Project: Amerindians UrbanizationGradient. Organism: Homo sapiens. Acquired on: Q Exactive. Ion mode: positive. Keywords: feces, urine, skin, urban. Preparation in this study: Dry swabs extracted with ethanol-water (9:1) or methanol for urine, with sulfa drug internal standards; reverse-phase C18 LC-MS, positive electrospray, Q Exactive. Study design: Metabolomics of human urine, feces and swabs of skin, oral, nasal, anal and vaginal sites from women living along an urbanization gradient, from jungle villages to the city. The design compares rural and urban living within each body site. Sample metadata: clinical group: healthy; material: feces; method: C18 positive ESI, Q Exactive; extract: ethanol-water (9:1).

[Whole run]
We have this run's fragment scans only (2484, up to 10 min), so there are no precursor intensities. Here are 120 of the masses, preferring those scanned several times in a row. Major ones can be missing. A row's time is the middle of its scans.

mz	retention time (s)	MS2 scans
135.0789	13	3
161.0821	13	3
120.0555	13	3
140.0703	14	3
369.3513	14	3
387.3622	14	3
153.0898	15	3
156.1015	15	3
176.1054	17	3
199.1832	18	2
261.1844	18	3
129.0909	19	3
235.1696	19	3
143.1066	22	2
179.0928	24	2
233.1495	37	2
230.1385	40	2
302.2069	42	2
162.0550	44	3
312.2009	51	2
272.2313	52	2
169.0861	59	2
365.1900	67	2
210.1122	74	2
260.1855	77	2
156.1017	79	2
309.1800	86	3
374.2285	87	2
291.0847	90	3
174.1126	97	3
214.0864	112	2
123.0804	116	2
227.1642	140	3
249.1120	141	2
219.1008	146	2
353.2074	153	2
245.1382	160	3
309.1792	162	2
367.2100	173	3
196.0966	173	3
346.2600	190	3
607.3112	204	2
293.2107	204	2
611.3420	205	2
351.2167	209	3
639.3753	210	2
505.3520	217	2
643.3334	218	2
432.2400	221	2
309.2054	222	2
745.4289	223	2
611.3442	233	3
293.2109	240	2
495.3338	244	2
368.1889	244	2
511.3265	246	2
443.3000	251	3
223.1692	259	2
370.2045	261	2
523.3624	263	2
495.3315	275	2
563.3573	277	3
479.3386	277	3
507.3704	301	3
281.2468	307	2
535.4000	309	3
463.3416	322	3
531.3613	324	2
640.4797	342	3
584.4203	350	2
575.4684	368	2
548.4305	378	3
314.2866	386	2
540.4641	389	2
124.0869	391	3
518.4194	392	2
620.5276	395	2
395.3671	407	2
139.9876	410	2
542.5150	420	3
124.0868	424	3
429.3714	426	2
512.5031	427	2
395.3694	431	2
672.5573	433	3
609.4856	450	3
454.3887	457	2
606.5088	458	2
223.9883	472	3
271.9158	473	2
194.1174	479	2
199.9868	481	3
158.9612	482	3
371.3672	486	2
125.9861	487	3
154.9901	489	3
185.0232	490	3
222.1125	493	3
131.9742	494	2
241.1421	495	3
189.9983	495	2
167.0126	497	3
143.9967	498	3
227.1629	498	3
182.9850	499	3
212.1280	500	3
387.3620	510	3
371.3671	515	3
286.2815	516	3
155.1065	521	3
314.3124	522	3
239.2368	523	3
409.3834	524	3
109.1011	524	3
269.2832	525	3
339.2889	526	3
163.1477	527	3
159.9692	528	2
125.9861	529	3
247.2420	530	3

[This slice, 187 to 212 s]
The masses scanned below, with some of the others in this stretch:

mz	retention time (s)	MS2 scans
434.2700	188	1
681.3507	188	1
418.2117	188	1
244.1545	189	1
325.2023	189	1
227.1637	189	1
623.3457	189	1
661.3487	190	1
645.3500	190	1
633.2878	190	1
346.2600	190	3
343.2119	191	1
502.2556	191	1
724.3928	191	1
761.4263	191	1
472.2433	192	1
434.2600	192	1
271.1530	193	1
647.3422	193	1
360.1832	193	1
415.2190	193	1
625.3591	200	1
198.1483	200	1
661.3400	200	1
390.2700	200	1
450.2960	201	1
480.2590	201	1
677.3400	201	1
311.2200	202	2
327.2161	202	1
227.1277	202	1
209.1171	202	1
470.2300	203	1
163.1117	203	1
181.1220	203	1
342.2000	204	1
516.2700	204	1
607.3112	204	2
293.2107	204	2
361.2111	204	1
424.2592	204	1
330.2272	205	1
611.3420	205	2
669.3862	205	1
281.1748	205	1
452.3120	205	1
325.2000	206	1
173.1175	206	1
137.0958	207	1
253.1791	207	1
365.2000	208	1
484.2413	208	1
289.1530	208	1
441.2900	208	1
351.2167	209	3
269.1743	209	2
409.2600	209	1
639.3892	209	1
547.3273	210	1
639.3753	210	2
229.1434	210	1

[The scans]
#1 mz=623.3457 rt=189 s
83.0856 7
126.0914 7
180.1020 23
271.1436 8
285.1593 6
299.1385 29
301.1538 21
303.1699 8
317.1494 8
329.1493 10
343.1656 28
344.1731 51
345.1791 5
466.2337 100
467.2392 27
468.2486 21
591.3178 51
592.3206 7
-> Best ion formula, uncertain: C34H47N4O7+. A better scan would help confirm this. Estimated probability 0.68.
Annotated peaks:
  591.3178 = C33H43N4O6+ loss of CH4O
  468.2486 = C26H34N3O5+
  466.2337 = C26H32N3O5+
  343.1656 = C19H23N2O4+
  329.1493 = C18H21N2O4+
  317.1494 = C17H21N2O4+
  303.1699 = C17H23N2O3+
  301.1538 = C17H21N2O3+
  299.1385 = C17H19N2O3+
  285.1593 = C17H21N2O2+
  271.1436 = C16H19N2O2+
  180.1020 = C10H14NO2+
  126.0914 = C7H12NO+
  83.0856 = C6H11+

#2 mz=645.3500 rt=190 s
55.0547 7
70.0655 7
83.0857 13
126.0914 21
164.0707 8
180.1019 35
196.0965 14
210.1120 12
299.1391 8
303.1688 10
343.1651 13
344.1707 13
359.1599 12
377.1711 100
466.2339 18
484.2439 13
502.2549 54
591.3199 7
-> C33H49N4O9+; most likely C33H48N4O9 as [M+H]+. No structure assigned. Estimated probability 0.74.
Annotated peaks:
  591.3199 = C33H43N4O6+ loss of 3 H2O
  502.2549 = C26H36N3O7+
  484.2439 = C26H34N3O6+
  466.2339 = C26H32N3O5+
  377.1711 = C19H25N2O6+
  359.1599 = C19H23N2O5+
  344.1707 = C16H26NO7+
  343.1651 = C19H23N2O4+
  299.1391 = C17H19N2O3+
  210.1120 = C11H16NO3+
  196.0965 = C10H14NO3+
  180.1019 = C10H14NO2+
  164.0707 = C9H10NO2+
  126.0914 = C7H12NO+
  83.0857 = C6H11+
  70.0655 = C4H8N+
  55.0547 = C4H7+

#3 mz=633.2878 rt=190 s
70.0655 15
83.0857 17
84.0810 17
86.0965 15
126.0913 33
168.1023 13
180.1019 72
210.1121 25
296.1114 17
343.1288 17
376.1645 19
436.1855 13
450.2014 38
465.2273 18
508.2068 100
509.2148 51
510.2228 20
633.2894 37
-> Fragments with one fitting formula: 86.0965 C5H12N+, 84.0810 C5H10N+, 83.0857 C6H11+, 70.0655 C4H8N+. Commonly read as 86.0965 (leucine or isoleucine immonium), 84.0810 (lysine or pipecolate immonium), 70.0655 (proline immonium), though other structures fit. Formula: undetermined. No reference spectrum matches.

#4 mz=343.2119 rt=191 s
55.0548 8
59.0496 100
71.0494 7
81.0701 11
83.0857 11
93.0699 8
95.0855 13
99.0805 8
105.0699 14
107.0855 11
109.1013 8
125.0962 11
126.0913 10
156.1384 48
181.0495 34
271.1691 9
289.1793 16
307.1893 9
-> C18H31O6+; most likely C18H30O6 as [M+H]+. No structure assigned. Estimated probability 0.75.
Annotated peaks:
  307.1893 = C18H27O4+ loss of 2 H2O
  289.1793 = C18H25O3+ loss of 3 H2O
  271.1691 = C18H23O2+
  181.0495 = C9H9O4+
  125.0962 = C8H13O+
  109.1013 = C8H13+
  107.0855 = C8H11+
  105.0699 = C8H9+
  99.0805 = C6H11O+
  95.0855 = C7H11+
  93.0699 = C7H9+
  83.0857 = C6H11+
  81.0701 = C6H9+
  71.0494 = C4H7O+
  59.0496 = C3H7O+
  55.0548 = C4H7+

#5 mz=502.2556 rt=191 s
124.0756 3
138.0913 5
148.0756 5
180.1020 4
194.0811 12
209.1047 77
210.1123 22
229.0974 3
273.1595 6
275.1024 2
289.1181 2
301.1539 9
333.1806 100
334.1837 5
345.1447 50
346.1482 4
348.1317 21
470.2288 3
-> Ranked ion formulas (unconfirmed): C24H41NO8P+ 0.19. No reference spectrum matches.

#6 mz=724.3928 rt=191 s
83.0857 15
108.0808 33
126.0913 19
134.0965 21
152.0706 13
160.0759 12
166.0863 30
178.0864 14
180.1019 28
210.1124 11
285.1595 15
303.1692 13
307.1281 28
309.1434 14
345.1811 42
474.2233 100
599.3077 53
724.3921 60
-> Best ion formula, uncertain: C38H54N5O9+. Estimated probability 0.50.
Annotated peaks:
  724.3921 = C38H54N5O9+ precursor
  345.1811 = C19H25N2O4+
  309.1434 = C15H21N2O5+
  307.1281 = C15H19N2O5+
  303.1692 = C17H23N2O3+
  285.1595 = C17H21N2O2+
  210.1124 = C11H16NO3+
  180.1019 = C10H14NO2+
  178.0864 = C10H12NO2+
  166.0863 = C9H12NO2+
  160.0759 = C10H10NO+
  152.0706 = C8H10NO2+
  134.0965 = C9H12N+
  126.0913 = C7H12NO+
  108.0808 = C7H10N+
  83.0857 = C6H11+

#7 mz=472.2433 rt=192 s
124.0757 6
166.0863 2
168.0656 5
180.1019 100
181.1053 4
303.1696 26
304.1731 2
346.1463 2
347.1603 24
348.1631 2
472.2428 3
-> C25H34N3O6+; most likely C25H33N3O6 as [M+H]+. No structure assigned. A better scan would help confirm this. Estimated probability 0.75.
Annotated peaks:
  472.2428 = C25H34N3O6+ precursor
  347.1603 = C18H23N2O5+
  303.1696 = C17H23N2O3+
  180.1019 = C10H14NO2+
  168.0656 = C8H10NO3+
  124.0757 = C7H10NO+

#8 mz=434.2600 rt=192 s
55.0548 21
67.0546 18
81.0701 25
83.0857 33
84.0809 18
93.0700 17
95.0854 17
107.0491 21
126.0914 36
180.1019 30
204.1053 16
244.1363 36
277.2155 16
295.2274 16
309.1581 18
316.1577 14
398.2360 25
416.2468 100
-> C21H40NO6S+; most likely C21H39NO6S as [M+H]+. No structure assigned. A better scan would help confirm this. Estimated probability 0.73.
Annotated peaks:
  416.2468 = C21H38NO5S+ loss of H2O
  398.2360 = C21H36NO4S+ loss of 2 H2O
  316.1577 = C15H26NO4S+
  295.2274 = C18H31O3+
  277.2155 = C18H29O2+
  244.1363 = C12H22NO2S+
  204.1053 = C9H18NO2S+
  180.1019 = C10H14NO2+
  126.0914 = C7H12NO+
  107.0491 = C7H7O+
  95.0854 = C7H11+
  93.0700 = C7H9+
  84.0809 = C5H10N+
  83.0857 = C6H11+
  81.0701 = C6H9+
  67.0546 = C5H7+
  55.0548 = C4H7+

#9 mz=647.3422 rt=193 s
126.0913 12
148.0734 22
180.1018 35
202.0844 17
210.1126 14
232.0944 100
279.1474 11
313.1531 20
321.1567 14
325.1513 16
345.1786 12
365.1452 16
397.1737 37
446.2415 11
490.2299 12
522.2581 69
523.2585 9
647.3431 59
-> C34H48N4NaO7+; most likely C34H48N4O7 as [M+Na]+. No structure assigned. Estimated probability 0.79.
Annotated peaks:
  647.3431 = C34H48N4NaO7+ precursor
  210.1126 = C11H16NO3+
  202.0844 = C10H13NNaO2+
  180.1018 = C10H14NO2+
  148.0734 = C7H11NNaO+
  126.0913 = C7H12NO+

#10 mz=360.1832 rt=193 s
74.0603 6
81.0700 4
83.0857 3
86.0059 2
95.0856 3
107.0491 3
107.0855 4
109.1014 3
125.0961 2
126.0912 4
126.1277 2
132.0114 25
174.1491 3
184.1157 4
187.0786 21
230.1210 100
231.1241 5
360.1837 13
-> Best ion formula, uncertain: C17H30NO5S+. Estimated probability 0.54.
Annotated peaks:
  360.1837 = C17H30NO5S+ precursor
  230.1210 = C11H20NO2S+
  187.0786 = C9H15O2S+
  184.1157 = C10H18NS+
  132.0114 = C4H6NO2S+
  107.0855 = C8H11+
  81.0700 = C6H9+
  74.0603 = C3H8NO+

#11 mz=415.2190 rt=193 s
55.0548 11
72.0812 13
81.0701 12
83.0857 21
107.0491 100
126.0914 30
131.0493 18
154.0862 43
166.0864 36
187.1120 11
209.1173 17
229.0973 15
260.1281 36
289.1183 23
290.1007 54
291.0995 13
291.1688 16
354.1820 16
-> Fragments with one fitting formula: 83.0857 C6H11+, 81.0701 C6H9+, 72.0812 C4H10N+, 55.0548 C4H7+. Ranked ion formulas (unconfirmed): C23H31N2O5+ 0.22. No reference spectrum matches.

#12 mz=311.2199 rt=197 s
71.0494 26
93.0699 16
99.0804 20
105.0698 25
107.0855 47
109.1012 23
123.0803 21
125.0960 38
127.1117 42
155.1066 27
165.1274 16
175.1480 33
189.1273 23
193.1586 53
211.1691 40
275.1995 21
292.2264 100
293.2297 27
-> Best ion formula, uncertain: C18H31O4+. Estimated probability 0.70.
Annotated peaks:
  275.1995 = C18H27O2+ loss of 2 H2O
  211.1691 = C13H23O2+
  193.1586 = C13H21O+
  175.1480 = C13H19+
  165.1274 = C11H17O+
  155.1066 = C9H15O2+
  127.1117 = C8H15O+
  125.0960 = C8H13O+
  123.0803 = C8H11O+
  109.1012 = C8H13+
  107.0855 = C8H11+
  105.0698 = C8H9+
  99.0804 = C6H11O+
  93.0699 = C7H9+
  71.0494 = C4H7O+

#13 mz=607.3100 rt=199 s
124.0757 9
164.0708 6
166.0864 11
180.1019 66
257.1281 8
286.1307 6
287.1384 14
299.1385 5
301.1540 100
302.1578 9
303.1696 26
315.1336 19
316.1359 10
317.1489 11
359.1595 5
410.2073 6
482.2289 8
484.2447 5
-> C33H43N4O7+; most likely C33H42N4O7 as [M+H]+. No structure assigned. Estimated probability 0.96. Class: Tetrapyrroles and derivatives.
Annotated peaks:
  410.2073 = C23H28N3O4+
  359.1595 = C19H23N2O5+
  317.1489 = C17H21N2O4+
  316.1359 = C12H20N4O6+•
  315.1336 = C17H19N2O4+
  303.1696 = C17H23N2O3+
  301.1540 = C17H21N2O3+
  299.1385 = C17H19N2O3+
  287.1384 = C16H19N2O3+
  257.1281 = C15H17N2O2+
  180.1019 = C10H14NO2+
  166.0864 = C9H12NO2+
  164.0708 = C9H10NO2+
  124.0757 = C7H10NO+

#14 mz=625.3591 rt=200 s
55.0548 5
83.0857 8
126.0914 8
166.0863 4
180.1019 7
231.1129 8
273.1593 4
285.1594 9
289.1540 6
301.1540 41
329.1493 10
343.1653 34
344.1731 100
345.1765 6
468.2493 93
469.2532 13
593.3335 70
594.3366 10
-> C34H49N4O7+; most likely C34H48N4O7 as [M+H]+. No structure assigned. Estimated probability 0.98.
Annotated peaks:
  593.3335 = C33H45N4O6+ loss of CH4O
  468.2493 = C26H34N3O5+
  343.1653 = C19H23N2O4+
  329.1493 = C18H21N2O4+
  301.1540 = C17H21N2O3+
  289.1540 = C16H21N2O3+
  285.1594 = C17H21N2O2+
  231.1129 = C13H15N2O2+
  180.1019 = C10H14NO2+
  126.0914 = C7H12NO+
  83.0857 = C6H11+
  55.0548 = C4H7+

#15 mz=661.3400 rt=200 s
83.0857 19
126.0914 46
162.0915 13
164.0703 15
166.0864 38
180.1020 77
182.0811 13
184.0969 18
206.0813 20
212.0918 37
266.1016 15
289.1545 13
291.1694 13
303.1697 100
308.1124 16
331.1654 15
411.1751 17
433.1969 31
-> Best ion formula, uncertain: C33H49N4O10+. Estimated probability 0.50.
Annotated peaks:
  433.1969 = C22H29N2O7+
  331.1654 = C18H23N2O4+
  308.1124 = C15H18NO6+
  303.1697 = C17H23N2O3+
  291.1694 = C16H23N2O3+
  289.1545 = C16H21N2O3+
  266.1016 = C13H16NO5+
  212.0918 = C10H14NO4+
  206.0813 = C11H12NO3+
  184.0969 = C9H14NO3+
  182.0811 = C9H12NO3+
  180.1020 = C10H14NO2+
  166.0864 = C9H12NO2+
  164.0703 = C9H10NO2+
  162.0915 = C10H12NO+
  126.0914 = C7H12NO+
  83.0857 = C6H11+

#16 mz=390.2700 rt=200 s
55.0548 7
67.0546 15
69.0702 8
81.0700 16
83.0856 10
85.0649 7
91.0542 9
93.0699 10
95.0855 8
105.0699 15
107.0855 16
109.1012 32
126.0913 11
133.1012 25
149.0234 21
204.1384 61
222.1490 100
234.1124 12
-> Fragments with one fitting formula: 109.1012 C8H13+, 107.0855 C8H11+, 105.0699 C8H9+, 95.0855 C7H11+, 93.0699 C7H9+, 91.0542 C7H7+, 83.0856 C6H11+, 81.0700 C6H9+, 69.0702 C5H9+, 67.0546 C5H7+, 55.0548 C4H7+. Formula: undetermined. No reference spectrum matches.

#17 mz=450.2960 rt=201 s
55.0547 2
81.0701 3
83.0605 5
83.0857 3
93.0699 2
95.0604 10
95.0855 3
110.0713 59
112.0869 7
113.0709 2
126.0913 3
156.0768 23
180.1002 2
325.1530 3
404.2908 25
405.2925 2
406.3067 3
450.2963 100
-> C24H40N3O5+; most likely C24H39N3O5 as [M+H]+. No structure assigned. Estimated probability 0.76. Class: Carboxylic acids and derivatives.
Annotated peaks:
  450.2963 = C24H40N3O5+ precursor
  406.3067 = C23H40N3O3+ loss of CO2
  404.2908 = C23H38N3O3+ loss of CH2O2
  156.0768 = C6H10N3O2+
  126.0913 = C7H12NO+
  112.0869 = C5H10N3+
  110.0713 = C5H8N3+
  95.0855 = C7H11+
  95.0604 = C5H7N2+
  83.0857 = C6H11+
  83.0605 = C4H7N2+
  81.0701 = C6H9+

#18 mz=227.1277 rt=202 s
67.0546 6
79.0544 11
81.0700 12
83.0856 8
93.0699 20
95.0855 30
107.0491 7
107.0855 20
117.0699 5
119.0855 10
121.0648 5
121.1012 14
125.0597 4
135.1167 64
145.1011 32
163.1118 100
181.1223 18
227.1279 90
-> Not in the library, but it fragments like Dodecanedioic acid (O=C(O)CCCCCCCCCCC(=O)O) offset by -4.0313 = -H4. 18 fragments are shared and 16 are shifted. That gives C12H18O4 ([M+H]+). The link is tentative.
Annotated peaks:
  227.1279 = C12H19O4+ precursor
  181.1223 = C11H17O2+ loss of CH2O2
  163.1118 = C11H15O+ loss of CH2O2 + H2O
  145.1011 = C11H13+
  125.0597 = C7H9O2+
  121.0648 = C8H9O+
  119.0855 = C9H11+
  117.0699 = C9H9+
  107.0855 = C8H11+
  107.0491 = C7H7O+
  95.0855 = C7H11+
  93.0699 = C7H9+
  83.0856 = C6H11+
  81.0700 = C6H9+
  79.0544 = C6H7+
  67.0546 = C5H7+

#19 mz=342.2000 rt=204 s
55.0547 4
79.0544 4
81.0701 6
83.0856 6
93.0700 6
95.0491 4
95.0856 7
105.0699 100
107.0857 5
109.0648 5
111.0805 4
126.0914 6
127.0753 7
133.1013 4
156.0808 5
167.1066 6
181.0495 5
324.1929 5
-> Ranked ion formulas (unconfirmed): C16H28N3O5+ 0.59. Top candidate: [M+H]+ of C16H27N3O5. If C16H28N3O5+: peaks explained: 324.1929 C16H26N3O4+, 181.0495 C9H9O4+, 167.1066 C10H15O2+, 156.0808 C11H10N+, 127.0753 C7H11O2+, 126.0914 C7H12NO+, 111.0805 C7H11O+, 109.0648 C7H9O+, 107.0857 C8H11+, 105.0699 C8H9+, 95.0856 C7H11+, 95.0491 C6H7O+, 93.0700 C7H9+, 83.0856 C6H11+, 81.0701 C6H9+, 79.0544 C6H7+, 55.0547 C4H7+. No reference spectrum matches.

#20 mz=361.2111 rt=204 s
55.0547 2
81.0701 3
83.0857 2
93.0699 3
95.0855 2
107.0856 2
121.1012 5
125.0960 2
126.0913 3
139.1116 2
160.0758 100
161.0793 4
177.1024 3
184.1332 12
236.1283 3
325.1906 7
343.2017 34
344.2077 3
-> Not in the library, but it fragments like 3-hydroxynonanoyl serotonin (CCCCCCC(O)CC(=O)NCCc1c[nH]c2ccc(O)cc12) offset by +27.9949 = +CO. 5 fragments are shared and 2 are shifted. Formula C20H28N2O4, [M+H]+. Treat the relationship as a lead only.
Annotated peaks:
  343.2017 = C20H27N2O3+ loss of H2O
  184.1332 = C10H18NO2+
  177.1024 = C10H13N2O+
  160.0758 = C10H10NO+
  139.1116 = C9H15O+

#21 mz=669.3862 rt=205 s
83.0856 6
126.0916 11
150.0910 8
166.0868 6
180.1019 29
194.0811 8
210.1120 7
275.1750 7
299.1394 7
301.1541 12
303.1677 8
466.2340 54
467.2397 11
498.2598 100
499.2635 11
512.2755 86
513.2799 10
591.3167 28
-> Fragments with one fitting formula: 83.0856 C6H11+. Formula: undetermined. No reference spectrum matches.

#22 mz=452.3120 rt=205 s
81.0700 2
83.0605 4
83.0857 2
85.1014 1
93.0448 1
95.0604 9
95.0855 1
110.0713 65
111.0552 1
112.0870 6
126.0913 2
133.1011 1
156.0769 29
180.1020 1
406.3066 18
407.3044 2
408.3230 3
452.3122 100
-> C24H42N3O5+; most likely C24H41N3O5 as [M+H]+. No structure assigned. Estimated probability 0.92.
Chance of each structure for C24H41N3O5 [M+H]+:
  O=C(O)CCCCCCCCCCCCCCCCC(=O)NC(Cc1cnc[nH]1)C(=O)O (in silico) 0.09
  O=C(CCCCCCCC1OC1CCCCCCCCO)NC(Cc1cnc[nH]1)C(=O)O (in silico) 0.05
  not listed 0.86
Annotated peaks:
  452.3122 = C24H42N3O5+ precursor
  408.3230 = C23H42N3O3+ loss of CO2
  406.3066 = C23H40N3O3+ loss of CH2O2
  156.0769 = C6H10N3O2+
  112.0870 = C5H10N3+
  110.0713 = C5H8N3+
  95.0604 = C5H7N2+
  83.0605 = C4H7N2+

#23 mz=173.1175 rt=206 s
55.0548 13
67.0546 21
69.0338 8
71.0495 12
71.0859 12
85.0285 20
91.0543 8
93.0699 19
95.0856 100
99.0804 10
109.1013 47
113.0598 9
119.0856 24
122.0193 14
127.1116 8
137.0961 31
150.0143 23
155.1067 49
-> Level 3: related to the [M+H]+ ion of gamma-Decalactone, CCCCCCC1CCC(=O)O1, with +O -CH2 (+1.9793 Da). (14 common, 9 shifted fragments) Likely C9H16O3, observed as [M+H]+. The scaffold is a hypothesis.
Annotated peaks:
  155.1067 = C9H15O2+ loss of H2O
  137.0961 = C9H13O+ loss of 2 H2O
  119.0856 = C9H11+ loss of 3 H2O
  113.0598 = C6H9O2+ loss of C3H8O
  109.1013 = C8H13+ loss of CH2O2 + H2O
  95.0856 = C7H11+ loss of C2H6O3
  93.0699 = C7H9+
  91.0543 = C7H7+
  85.0285 = C4H5O2+ loss of C5H12O
  71.0859 = C5H11+
  71.0495 = C4H7O+
  69.0338 = C4H5O+
  67.0546 = C5H7+
  55.0548 = C4H7+

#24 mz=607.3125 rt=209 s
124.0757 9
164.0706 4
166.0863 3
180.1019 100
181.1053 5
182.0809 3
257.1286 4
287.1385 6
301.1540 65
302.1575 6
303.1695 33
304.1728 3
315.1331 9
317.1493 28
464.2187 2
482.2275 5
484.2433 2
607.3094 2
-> C33H43N4O7+; most likely C33H42N4O7 as [M+H]+. No structure assigned. Estimated probability 0.86.
Annotated peaks:
  607.3094 = C33H43N4O7+ precursor
  482.2275 = C26H32N3O6+
  317.1493 = C17H21N2O4+
  315.1331 = C17H19N2O4+
  303.1695 = C17H23N2O3+
  301.1540 = C17H21N2O3+
  287.1385 = C16H19N2O3+
  180.1019 = C10H14NO2+
  124.0757 = C7H10NO+

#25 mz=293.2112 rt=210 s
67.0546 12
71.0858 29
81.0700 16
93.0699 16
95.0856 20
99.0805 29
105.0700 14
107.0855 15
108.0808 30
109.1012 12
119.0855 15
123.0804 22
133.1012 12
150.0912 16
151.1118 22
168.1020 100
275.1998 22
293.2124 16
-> Composition C18H29O3+; not identified further. Estimated probability 0.97.
Annotated peaks:
  293.2124 = C18H29O3+ precursor
  275.1998 = C18H27O2+ loss of H2O
  151.1118 = C10H15O+
  123.0804 = C8H11O+
  119.0855 = C9H11+
  109.1012 = C8H13+
  107.0855 = C8H11+
  105.0700 = C8H9+
  99.0805 = C6H11O+
  95.0856 = C7H11+
  93.0699 = C7H9+
  81.0700 = C6H9+
  71.0858 = C5H11+
  67.0546 = C5H7+

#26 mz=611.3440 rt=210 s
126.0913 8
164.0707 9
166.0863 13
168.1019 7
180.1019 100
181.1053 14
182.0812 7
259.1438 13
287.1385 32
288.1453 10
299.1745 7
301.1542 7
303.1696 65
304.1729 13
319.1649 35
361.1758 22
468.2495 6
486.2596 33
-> C33H47N4O7+; most likely C33H46N4O7 as [M+H]+. No structure assigned. Estimated probability 0.87. Class: Tetrapyrroles and derivatives.
Annotated peaks:
  486.2596 = C26H36N3O6+
  468.2495 = C26H34N3O5+
  361.1758 = C19H25N2O5+
  319.1649 = C17H23N2O4+
  303.1696 = C17H23N2O3+
  301.1542 = C17H21N2O3+
  299.1745 = C18H23N2O2+
  288.1453 = C13H22NO6+
  287.1385 = C16H19N2O3+
  259.1438 = C15H19N2O2+
  182.0812 = C9H12NO3+
  180.1019 = C10H14NO2+
  168.1019 = C9H14NO2+
  166.0863 = C9H12NO2+
  164.0707 = C9H10NO2+
  126.0913 = C7H12NO+

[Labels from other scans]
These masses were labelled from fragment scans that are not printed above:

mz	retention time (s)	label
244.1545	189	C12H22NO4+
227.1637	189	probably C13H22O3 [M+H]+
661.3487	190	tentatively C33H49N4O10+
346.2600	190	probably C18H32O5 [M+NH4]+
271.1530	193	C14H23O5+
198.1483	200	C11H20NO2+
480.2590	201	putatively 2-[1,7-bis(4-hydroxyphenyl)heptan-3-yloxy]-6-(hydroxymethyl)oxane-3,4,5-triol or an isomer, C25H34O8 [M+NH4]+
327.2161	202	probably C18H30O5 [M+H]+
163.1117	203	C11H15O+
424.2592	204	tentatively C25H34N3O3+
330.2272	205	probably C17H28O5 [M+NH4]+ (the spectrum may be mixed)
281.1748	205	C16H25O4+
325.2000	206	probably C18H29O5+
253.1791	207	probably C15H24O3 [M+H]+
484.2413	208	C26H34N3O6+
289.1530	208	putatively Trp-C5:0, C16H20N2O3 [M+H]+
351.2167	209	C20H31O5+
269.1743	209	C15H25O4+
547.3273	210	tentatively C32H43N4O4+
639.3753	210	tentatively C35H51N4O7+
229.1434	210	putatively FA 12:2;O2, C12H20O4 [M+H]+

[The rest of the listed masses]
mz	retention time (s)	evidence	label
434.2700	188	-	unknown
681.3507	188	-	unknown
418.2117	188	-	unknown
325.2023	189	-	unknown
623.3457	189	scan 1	tentatively C34H47N4O7+
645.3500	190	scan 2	probably C33H48N4O9 [M+H]+
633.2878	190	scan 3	unknown
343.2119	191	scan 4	probably C18H30O6 [M+H]+
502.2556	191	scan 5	unknown
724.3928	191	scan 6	tentatively C38H54N5O9+
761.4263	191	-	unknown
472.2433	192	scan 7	probably C25H33N3O6 [M+H]+
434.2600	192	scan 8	probably C21H39NO6S [M+H]+
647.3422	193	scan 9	probably C34H48N4O7 [M+Na]+
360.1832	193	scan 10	tentatively C17H30NO5S+
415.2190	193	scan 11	unknown
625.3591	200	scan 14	probably C34H48N4O7 [M+H]+
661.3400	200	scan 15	tentatively C33H49N4O10+
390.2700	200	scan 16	unknown
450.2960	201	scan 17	probably C24H39N3O5 [M+H]+
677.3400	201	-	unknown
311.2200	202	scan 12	tentatively C18H31O4+
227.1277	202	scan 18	probably C12H18O4 [M+H]+
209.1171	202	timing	probably [M+H-H2O]+ of the molecule that gives 227.1277 (C12H18O4)
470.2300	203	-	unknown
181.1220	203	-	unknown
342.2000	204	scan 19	unknown
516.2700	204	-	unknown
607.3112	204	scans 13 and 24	probably C33H42N4O7 [M+H]+
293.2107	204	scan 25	C18H29O3+
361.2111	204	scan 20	probably C20H28N2O4 [M+H]+
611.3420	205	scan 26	probably C33H46N4O7 [M+H]+
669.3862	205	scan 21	unknown
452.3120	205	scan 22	probably C24H41N3O5 [M+H]+
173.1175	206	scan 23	probably C9H16O3 [M+H]+
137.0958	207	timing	probably [M+H-2H2O]+ of the molecule that gives 173.1175 (C9H16O3)
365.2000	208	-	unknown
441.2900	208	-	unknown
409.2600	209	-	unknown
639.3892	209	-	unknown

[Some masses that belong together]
- At 202 s, 2 masses probably come from one molecule, C12H18O4: 227.1277 [M+H]+ and 209.1171 [M+H-H2O]+.
- At 206 s, 2 masses probably come from one molecule, C9H16O3: 173.1175 [M+H]+ and 137.0958 [M+H-2H2O]+.